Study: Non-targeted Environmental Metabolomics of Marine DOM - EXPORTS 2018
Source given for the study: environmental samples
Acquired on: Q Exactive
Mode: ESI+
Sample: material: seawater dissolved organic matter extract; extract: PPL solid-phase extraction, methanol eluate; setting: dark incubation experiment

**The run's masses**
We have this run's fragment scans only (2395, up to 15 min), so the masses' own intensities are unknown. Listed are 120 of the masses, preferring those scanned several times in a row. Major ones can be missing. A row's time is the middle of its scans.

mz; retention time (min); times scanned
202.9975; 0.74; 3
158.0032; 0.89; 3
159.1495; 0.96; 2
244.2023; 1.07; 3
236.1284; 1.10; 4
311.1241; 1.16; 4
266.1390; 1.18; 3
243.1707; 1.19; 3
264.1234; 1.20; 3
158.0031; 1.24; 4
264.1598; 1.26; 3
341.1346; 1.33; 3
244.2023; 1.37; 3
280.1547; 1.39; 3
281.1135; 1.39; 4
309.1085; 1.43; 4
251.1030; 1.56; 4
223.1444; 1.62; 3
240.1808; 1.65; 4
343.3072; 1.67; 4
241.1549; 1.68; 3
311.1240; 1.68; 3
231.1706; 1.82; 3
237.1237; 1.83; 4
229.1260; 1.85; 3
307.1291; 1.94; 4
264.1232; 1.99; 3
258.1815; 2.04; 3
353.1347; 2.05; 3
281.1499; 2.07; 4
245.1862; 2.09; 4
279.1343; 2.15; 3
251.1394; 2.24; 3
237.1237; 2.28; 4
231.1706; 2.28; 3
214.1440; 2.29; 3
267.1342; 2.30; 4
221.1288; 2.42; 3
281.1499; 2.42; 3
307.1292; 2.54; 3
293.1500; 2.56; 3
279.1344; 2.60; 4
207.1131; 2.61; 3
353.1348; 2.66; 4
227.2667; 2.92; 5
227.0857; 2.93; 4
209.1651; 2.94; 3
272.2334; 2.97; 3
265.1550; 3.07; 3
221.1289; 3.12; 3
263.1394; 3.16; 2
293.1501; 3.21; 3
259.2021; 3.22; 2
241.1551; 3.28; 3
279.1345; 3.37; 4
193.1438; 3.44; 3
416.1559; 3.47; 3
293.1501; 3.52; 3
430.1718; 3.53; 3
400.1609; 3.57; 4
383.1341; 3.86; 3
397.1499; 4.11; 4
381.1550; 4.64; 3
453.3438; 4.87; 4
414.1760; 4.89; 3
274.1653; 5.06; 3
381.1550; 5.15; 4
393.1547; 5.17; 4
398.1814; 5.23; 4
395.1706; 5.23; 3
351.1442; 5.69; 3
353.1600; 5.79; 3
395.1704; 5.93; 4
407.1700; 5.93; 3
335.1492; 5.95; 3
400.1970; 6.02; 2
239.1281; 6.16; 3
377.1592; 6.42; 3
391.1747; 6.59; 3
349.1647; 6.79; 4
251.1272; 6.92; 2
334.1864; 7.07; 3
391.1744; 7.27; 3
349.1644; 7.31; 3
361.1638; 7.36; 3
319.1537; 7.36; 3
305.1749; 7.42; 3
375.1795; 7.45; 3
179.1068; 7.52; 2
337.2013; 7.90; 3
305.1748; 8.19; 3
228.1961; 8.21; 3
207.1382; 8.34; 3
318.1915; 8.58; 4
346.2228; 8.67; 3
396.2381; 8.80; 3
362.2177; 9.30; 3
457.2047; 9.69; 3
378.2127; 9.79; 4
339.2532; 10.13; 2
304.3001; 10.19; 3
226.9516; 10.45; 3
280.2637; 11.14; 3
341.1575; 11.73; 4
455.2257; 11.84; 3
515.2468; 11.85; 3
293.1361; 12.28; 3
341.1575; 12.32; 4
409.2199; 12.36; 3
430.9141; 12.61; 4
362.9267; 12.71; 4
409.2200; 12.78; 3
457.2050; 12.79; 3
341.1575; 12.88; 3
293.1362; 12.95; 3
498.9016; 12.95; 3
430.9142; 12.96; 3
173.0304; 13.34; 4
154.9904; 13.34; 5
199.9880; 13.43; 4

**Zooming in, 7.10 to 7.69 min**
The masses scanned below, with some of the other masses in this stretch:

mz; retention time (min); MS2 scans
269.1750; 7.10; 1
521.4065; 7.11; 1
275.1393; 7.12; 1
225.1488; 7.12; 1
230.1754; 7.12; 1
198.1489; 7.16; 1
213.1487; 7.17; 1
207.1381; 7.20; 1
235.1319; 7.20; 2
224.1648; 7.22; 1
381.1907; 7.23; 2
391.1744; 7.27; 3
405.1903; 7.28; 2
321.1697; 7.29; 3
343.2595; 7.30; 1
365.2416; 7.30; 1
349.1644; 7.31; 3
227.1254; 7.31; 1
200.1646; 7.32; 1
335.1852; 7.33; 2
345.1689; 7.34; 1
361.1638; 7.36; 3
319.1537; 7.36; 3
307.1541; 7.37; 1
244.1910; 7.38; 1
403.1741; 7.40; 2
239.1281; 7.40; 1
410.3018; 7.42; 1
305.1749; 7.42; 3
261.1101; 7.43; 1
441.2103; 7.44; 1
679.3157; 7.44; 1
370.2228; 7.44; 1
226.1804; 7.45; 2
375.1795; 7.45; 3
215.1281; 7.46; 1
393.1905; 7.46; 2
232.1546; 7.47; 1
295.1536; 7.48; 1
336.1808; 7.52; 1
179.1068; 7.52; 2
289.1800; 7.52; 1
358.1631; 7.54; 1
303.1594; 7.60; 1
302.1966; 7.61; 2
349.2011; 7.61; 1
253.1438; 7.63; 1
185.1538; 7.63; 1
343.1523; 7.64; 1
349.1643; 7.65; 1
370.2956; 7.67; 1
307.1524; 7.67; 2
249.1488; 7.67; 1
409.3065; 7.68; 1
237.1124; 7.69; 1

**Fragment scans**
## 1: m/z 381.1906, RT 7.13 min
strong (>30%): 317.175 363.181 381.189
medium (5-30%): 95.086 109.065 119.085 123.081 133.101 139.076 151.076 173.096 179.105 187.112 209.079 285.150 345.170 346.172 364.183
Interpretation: Likely formula C20H28O7 ([M+H]+, ion C20H29O7+).
Annotated peaks: 95.086 C7H11+ | 109.065 C7H9O+ | 119.085 C9H11+ | 133.101 C10H13+ | 139.076 C8H11O2+ | 151.076 C9H11O2+ | 173.096 C12H13O+ | 187.112 C13H15O+ | 285.150 C18H21O3+ | 317.175 C19H25O4+ loss of CH2O2 + H2O | 345.170 C20H25O5+ loss of 2 H2O | 363.181 C20H27O6+ loss of H2O | 381.189 C20H29O7+ (precursor)

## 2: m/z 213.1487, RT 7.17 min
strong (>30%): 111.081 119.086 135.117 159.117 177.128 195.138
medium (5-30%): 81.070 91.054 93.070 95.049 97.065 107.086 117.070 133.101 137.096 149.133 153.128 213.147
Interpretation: Likely formula C12H20O3 ([M+H]+, ion C12H21O3+).
Annotated peaks: 81.070 C6H9+ | 91.054 C7H7+ | 93.070 C7H9+ | 95.049 C6H7O+ | 97.065 C6H9O+ | 107.086 C8H11+ | 111.081 C7H11O+ | 117.070 C9H9+ | 119.086 C9H11+ | 133.101 C10H13+ | 135.117 C10H15+ loss of C2H6O3 | 137.096 C9H13O+ loss of C3H8O2 | 149.133 C11H17+ loss of CH2O2 + H2O | 153.128 C10H17O+ loss of C2H4O2 | 159.117 C12H15+ loss of 3 H2O | 177.128 C12H17O+ loss of 2 H2O | 195.138 C12H19O2+ loss of H2O | 213.147 C12H21O3+ (precursor)

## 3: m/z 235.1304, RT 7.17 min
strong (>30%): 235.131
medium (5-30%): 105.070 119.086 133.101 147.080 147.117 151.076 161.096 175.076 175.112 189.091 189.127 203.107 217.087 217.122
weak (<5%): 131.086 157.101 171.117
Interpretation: Likely formula C12H20O3 ([M+Na]+, ion C12H20NaO3+).
Annotated peaks: 105.070 C8H9+ | 119.086 C9H11+ | 131.086 C10H11+ | 133.101 C10H13+ | 147.080 C10H11O+ | 147.117 C11H15+ | 151.076 C9H11O2+ | 157.101 C12H13+ | 161.096 C11H13O+ | 175.112 C12H15O+ | 235.131 C12H20NaO3+ (precursor)

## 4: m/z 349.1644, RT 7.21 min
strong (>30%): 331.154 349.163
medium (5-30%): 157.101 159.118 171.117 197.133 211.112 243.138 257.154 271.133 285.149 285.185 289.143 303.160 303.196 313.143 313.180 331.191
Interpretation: Precursor loses H2O to 331.154, CH2O2 to 303.160, C2H4O2 to 289.143, CH2O2 + H2O to 285.149. Low-mass fragments fit 171.117 C13H15+, 157.101 C12H13+. No confident formula. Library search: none.

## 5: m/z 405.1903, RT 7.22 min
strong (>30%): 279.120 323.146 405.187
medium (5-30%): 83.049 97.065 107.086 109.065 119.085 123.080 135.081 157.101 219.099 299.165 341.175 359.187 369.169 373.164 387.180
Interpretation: Composition C22H29O7+; not identified further. This scan alone may not settle the call.

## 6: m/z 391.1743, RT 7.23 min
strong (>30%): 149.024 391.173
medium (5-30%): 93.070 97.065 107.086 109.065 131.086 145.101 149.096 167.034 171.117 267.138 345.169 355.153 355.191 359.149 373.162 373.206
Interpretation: Low-mass fragments fit 171.117 C13H15+, 149.096 C10H13O+, 145.101 C11H13+, 131.086 C10H11+, 109.065 C7H9O+, 107.086 C8H11+, 97.065 C6H9O+, 93.070 C7H9+. Candidate ion formulas, none certain: C16H28ClN4O5+ 0.09. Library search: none.

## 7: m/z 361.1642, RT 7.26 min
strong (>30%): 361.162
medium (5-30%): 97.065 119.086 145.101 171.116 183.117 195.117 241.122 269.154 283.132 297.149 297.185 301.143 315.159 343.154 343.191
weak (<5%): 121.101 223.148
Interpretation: Precursor loses H2O to 343.154, CH2O2 to 315.159, C2H4O2 to 301.143, CH2O2 + H2O to 297.149. Candidate ion formulas, none certain: C20H25O6+ 0.88. The first would be C20H24O6 as [M+H]+. If C20H25O6+: assigned product ions: 343.154 C20H23O5+, 315.159 C19H23O4+, 301.143 C18H21O4+, 297.149 C19H21O3+, 283.132 C18H19O3+, 269.154 C18H21O2+, 241.122 C16H17O2+, 223.148 C17H19+, 195.117 C15H15+, 183.117 C14H15+, 171.116 C13H15+, 145.101 C11H13+, 121.101 C9H13+, 119.086 C9H11+, 97.065 C6H9O+. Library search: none.

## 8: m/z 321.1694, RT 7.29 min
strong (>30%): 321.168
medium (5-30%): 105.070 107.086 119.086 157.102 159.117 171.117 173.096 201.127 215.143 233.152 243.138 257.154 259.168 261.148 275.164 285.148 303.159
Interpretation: Precursor loses H2O to 303.159, CH2O2 to 275.164, C2H4O2 to 261.148, CH2O2 + H2O to 257.154. Low-mass fragments fit 171.117 C13H15+, 159.117 C12H15+, 157.102 C12H13+, 119.086 C9H11+, 107.086 C8H11+, 105.070 C8H9+. No confident formula. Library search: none.

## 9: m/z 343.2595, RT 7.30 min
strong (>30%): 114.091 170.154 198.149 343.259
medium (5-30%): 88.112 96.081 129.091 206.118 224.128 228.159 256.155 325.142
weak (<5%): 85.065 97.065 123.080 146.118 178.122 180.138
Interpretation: Likely formula C18H34N2O4 ([M+H]+, ion C18H35N2O4+).
Annotated peaks: 85.065 C5H9O+ | 88.112 C5H14N+ | 96.081 C6H10N+ | 97.065 C6H9O+ | 114.091 C6H12NO+ | 129.091 C7H13O2+ | 146.118 C7H16NO2+ | 170.154 C10H20NO+ | 178.122 C11H16NO+ | 180.138 C11H18NO+ | 198.149 C11H20NO2+ | 228.159 C12H22NO3+ | 256.155 C13H22NO4+ loss of C5H13N | 343.259 C18H35N2O4+ (precursor)
Structure candidates for C18H34N2O4 [M+H]+, most likely first: CCCCCNC(=O)CCCCC(=O)NCCCCCC(=O)OC (in silico) (18%) | none of these (82%)

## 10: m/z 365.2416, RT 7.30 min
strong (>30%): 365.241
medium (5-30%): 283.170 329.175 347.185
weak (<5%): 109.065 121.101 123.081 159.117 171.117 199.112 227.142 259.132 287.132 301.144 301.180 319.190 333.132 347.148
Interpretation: Elutes with scan 9, and together they fit one molecule, C18H34N2O4, as [M+H]+ there and [M+Na]+ here. That would make the ion C18H34N2NaO4+.

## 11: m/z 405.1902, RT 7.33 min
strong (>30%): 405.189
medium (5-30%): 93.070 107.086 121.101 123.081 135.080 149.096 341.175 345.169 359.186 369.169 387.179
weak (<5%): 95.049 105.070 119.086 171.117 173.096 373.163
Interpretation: Best ion formula, uncertain: C22H29O7+.
Annotated peaks: 93.070 C7H9+ | 95.049 C6H7O+ | 105.070 C8H9+ | 107.086 C8H11+ | 119.086 C9H11+ | 121.101 C9H13+ | 135.080 C9H11O+ | 149.096 C10H13O+ | 171.117 C13H15+ | 173.096 C12H13O+ | 341.175 C21H25O4+ loss of CH2O2 + H2O | 359.186 C21H27O5+ loss of CH2O2 | 369.169 C22H25O5+ loss of 2 H2O | 405.189 C22H29O7+ (precursor)

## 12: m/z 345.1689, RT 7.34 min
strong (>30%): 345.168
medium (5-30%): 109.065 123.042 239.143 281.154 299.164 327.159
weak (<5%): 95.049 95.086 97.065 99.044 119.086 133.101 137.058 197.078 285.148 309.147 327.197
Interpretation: Precursor loses H2O to 327.159, CH2O2 to 299.164, C2H4O2 to 285.148, CH2O2 + H2O to 281.154. Low-mass fragments fit 133.101 C10H13+, 119.086 C9H11+, 109.065 C7H9O+, 99.044 C5H7O2+, 97.065 C6H9O+, 95.086 C7H11+, 95.049 C6H7O+. No confident formula. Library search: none.

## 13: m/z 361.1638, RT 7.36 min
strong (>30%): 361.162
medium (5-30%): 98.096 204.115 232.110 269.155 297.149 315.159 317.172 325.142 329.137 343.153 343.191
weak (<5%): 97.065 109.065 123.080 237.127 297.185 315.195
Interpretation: Precursor loses H2O to 343.153, CH4O to 329.137, 2 H2O to 325.142, CH2O2 to 315.159. Low-mass fragments fit 109.065 C7H9O+, 98.096 C6H12N+, 97.065 C6H9O+. Candidate ion formulas, none certain: C19H22N4NaO2+ 0.11. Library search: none.

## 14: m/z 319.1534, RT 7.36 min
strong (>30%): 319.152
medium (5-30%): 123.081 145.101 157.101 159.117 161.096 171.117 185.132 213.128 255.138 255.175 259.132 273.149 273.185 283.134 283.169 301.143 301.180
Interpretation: Precursor loses H2O to 301.143, CH2O2 to 273.149, C2H4O2 to 259.132, CH2O2 + H2O to 255.138. Low-mass fragments fit 171.117 C13H15+, 159.117 C12H15+, 157.101 C12H13+, 145.101 C11H13+. No confident formula. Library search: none.

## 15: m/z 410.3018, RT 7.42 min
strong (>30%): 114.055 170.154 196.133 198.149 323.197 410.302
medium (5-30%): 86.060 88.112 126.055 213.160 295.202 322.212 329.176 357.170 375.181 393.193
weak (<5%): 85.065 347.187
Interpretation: Likely formula C22H39N3O4 ([M+H]+, ion C22H40N3O4+).
Annotated peaks: 85.065 C5H9O+ | 86.060 C4H8NO+ | 88.112 C5H14N+ | 114.055 C5H8NO2+ | 126.055 C6H8NO2+ | 170.154 C10H20NO+ | 196.133 C11H18NO2+ | 198.149 C11H20NO2+ | 213.160 C11H21N2O2+ | 295.202 C16H27N2O3+ | 322.212 C17H28N3O3+ loss of C5H12O | 323.197 C17H27N2O4+ loss of C5H13N | 410.302 C22H40N3O4+ (precursor)

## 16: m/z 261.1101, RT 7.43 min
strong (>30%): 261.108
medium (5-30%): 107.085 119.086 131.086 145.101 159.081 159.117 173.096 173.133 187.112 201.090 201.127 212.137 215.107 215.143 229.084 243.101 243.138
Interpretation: Precursor loses CH4O to 229.084. Low-mass fragments fit 159.117 C12H15+, 145.101 C11H13+, 131.086 C10H11+, 119.086 C9H11+, 107.085 C8H11+. No confident formula. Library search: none.

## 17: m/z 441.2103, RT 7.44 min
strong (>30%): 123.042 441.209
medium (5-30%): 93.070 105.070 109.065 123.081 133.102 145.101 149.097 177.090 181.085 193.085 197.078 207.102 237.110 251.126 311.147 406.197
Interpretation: Likely formula C20H34O9 ([M+Na]+, ion C20H34NaO9+). This scan alone may not settle the call.
Annotated peaks: 93.070 C7H9+ | 105.070 C8H9+ | 109.065 C7H9O+ | 123.042 C5H8NaO2+ | 133.102 C10H13+ | 145.101 C11H13+ | 149.097 C10H13O+ | 177.090 C11H13O2+ | 181.085 C8H14NaO3+ | 193.085 C9H14NaO3+ | 197.078 C8H14NaO4+ | 207.102 C12H15O3+ | 237.110 C11H18NaO4+ | 251.126 C12H20NaO4+ | 311.147 C14H24NaO6+ | 441.209 C20H34NaO9+ (precursor)

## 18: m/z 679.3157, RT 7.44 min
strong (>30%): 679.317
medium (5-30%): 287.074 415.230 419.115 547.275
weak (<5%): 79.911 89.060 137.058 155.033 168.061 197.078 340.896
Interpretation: Likely formula C29H52O16 ([M+Na]+, ion C29H52NaO16+).
Annotated peaks: 89.060 C4H9O2+ | 137.058 C6H10NaO2+ | 197.078 C8H14NaO4+ | 287.074 C10H16NaO8+ | 415.230 C19H36NaO8+ | 547.275 C26H43O12+ | 679.317 C29H52NaO16+ (precursor)

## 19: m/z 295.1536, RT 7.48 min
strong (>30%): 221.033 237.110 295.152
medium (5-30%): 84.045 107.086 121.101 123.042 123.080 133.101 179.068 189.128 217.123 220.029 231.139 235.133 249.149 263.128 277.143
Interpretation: Precursor loses H2O to 277.143, CH4O to 263.128, CH2O2 to 249.149, C2H4O2 to 235.133. Low-mass fragments fit 133.101 C10H13+, 121.101 C9H13+, 107.086 C8H11+, 84.045 C4H6NO+. Often a marker: 84.045 (glutamate or glutamine fragment); isomers are possible. No confident formula. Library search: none.

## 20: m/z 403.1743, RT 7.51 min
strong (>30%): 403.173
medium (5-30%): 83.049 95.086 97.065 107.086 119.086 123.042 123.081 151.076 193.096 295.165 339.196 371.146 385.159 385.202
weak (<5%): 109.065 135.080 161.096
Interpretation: Best ion formula, uncertain: C20H28NaO7+. This scan alone may not settle the call.
Annotated peaks: 83.049 C5H7O+ | 95.086 C7H11+ | 97.065 C6H9O+ | 107.086 C8H11+ | 109.065 C7H9O+ | 119.086 C9H11+ | 123.042 C5H8NaO2+ | 135.080 C9H11O+ | 151.076 C9H11O2+ | 161.096 C11H13O+ | 403.173 C20H28NaO7+ (precursor)

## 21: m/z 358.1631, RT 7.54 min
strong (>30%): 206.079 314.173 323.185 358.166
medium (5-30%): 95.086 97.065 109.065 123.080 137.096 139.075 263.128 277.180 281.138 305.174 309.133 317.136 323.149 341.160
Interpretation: Precursor loses CO2 to 314.173. Low-mass fragments fit 139.075 C8H11O2+, 137.096 C9H13O+, 109.065 C7H9O+, 97.065 C6H9O+, 95.086 C7H11+. No confident formula. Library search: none.

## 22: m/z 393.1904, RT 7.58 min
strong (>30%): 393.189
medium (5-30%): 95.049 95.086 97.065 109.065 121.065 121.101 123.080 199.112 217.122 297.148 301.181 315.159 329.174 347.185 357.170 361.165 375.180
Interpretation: Likely formula C21H28O7 ([M+H]+, ion C21H29O7+).
Annotated peaks: 95.049 C6H7O+ | 95.086 C7H11+ | 97.065 C6H9O+ | 109.065 C7H9O+ | 121.065 C8H9O+ | 121.101 C9H13+ | 199.112 C14H15O+ | 217.122 C14H17O2+ | 301.181 C19H25O3+ loss of C2H4O4 | 315.159 C19H23O4+ loss of C2H6O3 | 347.185 C20H27O5+ loss of CH2O2 | 357.170 C21H25O5+ loss of 2 H2O | 361.165 C20H25O6+ loss of CH4O | 375.180 C21H27O6+ loss of H2O | 393.189 C21H29O7+ (precursor)

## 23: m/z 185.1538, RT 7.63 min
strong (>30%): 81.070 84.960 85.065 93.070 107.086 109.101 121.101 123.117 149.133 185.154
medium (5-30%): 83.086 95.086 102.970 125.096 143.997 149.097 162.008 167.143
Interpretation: Likely formula C11H20O2 ([M+H]+, ion C11H21O2+).
Annotated peaks: 81.070 C6H9+ | 83.086 C6H11+ | 85.065 C5H9O+ | 93.070 C7H9+ | 95.086 C7H11+ loss of C4H10O2 | 107.086 C8H11+ | 109.101 C8H13+ loss of C3H8O2 | 121.101 C9H13+ | 123.117 C9H15+ loss of C2H6O2 | 125.096 C8H13O+ loss of C3H8O | 149.133 C11H17+ loss of 2 H2O | 167.143 C11H19O+ loss of H2O | 185.154 C11H21O2+ (precursor)

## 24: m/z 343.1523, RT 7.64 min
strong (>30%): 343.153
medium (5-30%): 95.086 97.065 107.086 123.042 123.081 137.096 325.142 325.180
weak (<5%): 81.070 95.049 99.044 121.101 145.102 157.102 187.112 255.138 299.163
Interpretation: Best ion formula, uncertain: C18H24NaO5+.
Annotated peaks: 81.070 C6H9+ | 95.049 C6H7O+ | 95.086 C7H11+ | 97.065 C6H9O+ | 99.044 C5H7O2+ | 107.086 C8H11+ | 121.101 C9H13+ | 123.042 C5H8NaO2+ | 137.096 C9H13O+ | 145.102 C11H13+ | 157.102 C12H13+ | 187.112 C13H15O+ | 255.138 C17H19O2+ | 299.163 C17H24NaO3+ loss of CO2 | 325.142 C18H22NaO4+ loss of H2O | 343.153 C18H24NaO5+ (precursor)

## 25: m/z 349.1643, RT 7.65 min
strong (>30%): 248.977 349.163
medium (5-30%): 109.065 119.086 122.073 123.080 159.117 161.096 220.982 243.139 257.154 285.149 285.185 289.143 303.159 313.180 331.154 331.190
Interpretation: Composition C19H25O6+; not identified further. This scan alone may not settle the call.
Annotated peaks: 109.065 C7H9O+ | 119.086 C9H11+ | 122.073 C8H10O+• | 159.117 C12H15+ | 161.096 C11H13O+ | 243.139 C16H19O2+ | 257.154 C17H21O2+ loss of C2H4O4 | 285.149 C18H21O3+ loss of CH2O2 + H2O | 303.159 C18H23O4+ loss of CH2O2 | 331.154 C19H23O5+ loss of H2O | 349.163 C19H25O6+ (precursor)

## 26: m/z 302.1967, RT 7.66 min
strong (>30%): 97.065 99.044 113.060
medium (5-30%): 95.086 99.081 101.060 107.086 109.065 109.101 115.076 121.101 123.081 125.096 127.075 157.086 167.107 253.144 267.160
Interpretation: Composition C15H28NO5+; not identified further.
Annotated peaks: 95.086 C7H11+ | 97.065 C6H9O+ | 99.044 C5H7O2+ | 99.081 C6H11O+ | 101.060 C5H9O2+ | 107.086 C8H11+ | 109.065 C7H9O+ | 109.101 C8H13+ | 113.060 C6H9O2+ | 115.076 C6H11O2+ | 121.101 C9H13+ | 125.096 C8H13O+ | 127.075 C7H11O2+ | 157.086 C8H13O3+ | 167.107 C10H15O2+ | 253.144 C14H21O4+ | 267.160 C15H23O4+ loss of H2O + NH3

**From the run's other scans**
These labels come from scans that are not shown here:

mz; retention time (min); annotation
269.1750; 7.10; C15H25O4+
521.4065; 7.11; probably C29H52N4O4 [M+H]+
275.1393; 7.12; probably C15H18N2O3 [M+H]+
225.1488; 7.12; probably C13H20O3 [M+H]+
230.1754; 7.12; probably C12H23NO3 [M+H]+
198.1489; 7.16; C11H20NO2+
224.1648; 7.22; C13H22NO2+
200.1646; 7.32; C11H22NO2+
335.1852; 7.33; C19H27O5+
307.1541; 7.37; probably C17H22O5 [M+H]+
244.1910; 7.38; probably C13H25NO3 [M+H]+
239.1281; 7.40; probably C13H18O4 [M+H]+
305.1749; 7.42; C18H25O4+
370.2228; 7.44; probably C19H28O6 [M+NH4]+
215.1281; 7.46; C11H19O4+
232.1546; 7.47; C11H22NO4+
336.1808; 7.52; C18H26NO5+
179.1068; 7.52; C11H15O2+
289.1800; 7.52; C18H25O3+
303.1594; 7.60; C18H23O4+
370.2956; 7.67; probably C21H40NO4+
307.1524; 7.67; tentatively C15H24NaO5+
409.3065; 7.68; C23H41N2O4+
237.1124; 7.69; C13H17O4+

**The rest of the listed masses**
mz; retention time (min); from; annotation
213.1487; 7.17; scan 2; probably C12H20O3 [M+H]+
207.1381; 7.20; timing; probably [M+H-H2O]+ of the molecule that gives 225.1488 (C13H20O3)
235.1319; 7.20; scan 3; probably C12H20O3 [M+Na]+
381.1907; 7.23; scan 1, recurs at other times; probably C20H28O7 [M+H]+ (perhaps background, or a peak's tail)
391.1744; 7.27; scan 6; unassigned
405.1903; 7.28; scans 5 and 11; probably C22H29O7+
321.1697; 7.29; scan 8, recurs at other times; unassigned (perhaps background, or a peak's tail)
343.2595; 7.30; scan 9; probably C18H34N2O4 [M+H]+
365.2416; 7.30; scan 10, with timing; probably [M+Na]+ of the molecule that gives 343.2595 (C18H34N2O4)
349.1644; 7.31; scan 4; unassigned
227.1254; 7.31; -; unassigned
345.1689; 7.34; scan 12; unassigned
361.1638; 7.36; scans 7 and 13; unassigned
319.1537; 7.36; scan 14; unassigned
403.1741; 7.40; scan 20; tentatively C20H28NaO7+
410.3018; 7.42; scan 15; probably C22H39N3O4 [M+H]+
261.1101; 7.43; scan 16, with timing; probably [M+Na]+ of the molecule that gives 239.1281 (C13H18O4)
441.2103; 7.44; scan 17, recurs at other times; probably C20H34O9 [M+Na]+ (perhaps background, or a peak's tail)
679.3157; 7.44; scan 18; probably C29H52O16 [M+Na]+
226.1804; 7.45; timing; probably [M+H-H2O]+ of the molecule that gives 244.1910 (C13H25NO3)
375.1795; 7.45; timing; probably [M+H-H2O]+ of the molecule that gives 393.1905 (C21H28O7)
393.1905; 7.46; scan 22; probably C21H28O7 [M+H]+
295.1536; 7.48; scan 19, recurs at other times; unassigned (perhaps background, or a peak's tail)
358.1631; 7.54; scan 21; unassigned
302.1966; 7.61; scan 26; C15H28NO5+
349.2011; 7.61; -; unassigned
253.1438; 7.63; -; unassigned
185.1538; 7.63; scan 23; probably C11H20O2 [M+H]+
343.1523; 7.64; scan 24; tentatively C18H24NaO5+
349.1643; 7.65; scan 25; probably C19H25O6+
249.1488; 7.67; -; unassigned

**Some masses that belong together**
- At 7.12 min, 2 masses probably come from one molecule, C13H20O3: 225.1488 [M+H]+ and 207.1381 [M+H-H2O]+.
- At 7.30 min, 2 masses probably come from one molecule, C18H34N2O4: 343.2595 [M+H]+ and 365.2416 [M+Na]+.
- At 7.38 min, 2 masses probably come from one molecule, C13H25NO3: 244.1910 [M+H]+ and 226.1804 [M+H-H2O]+.
- At 7.40 min, 2 masses probably come from one molecule, C13H18O4: 239.1281 [M+H]+ and 261.1101 [M+Na]+.
- At 7.46 min, 2 masses probably come from one molecule, C21H28O7: 393.1905 [M+H]+ and 375.1795 [M+H-H2O]+.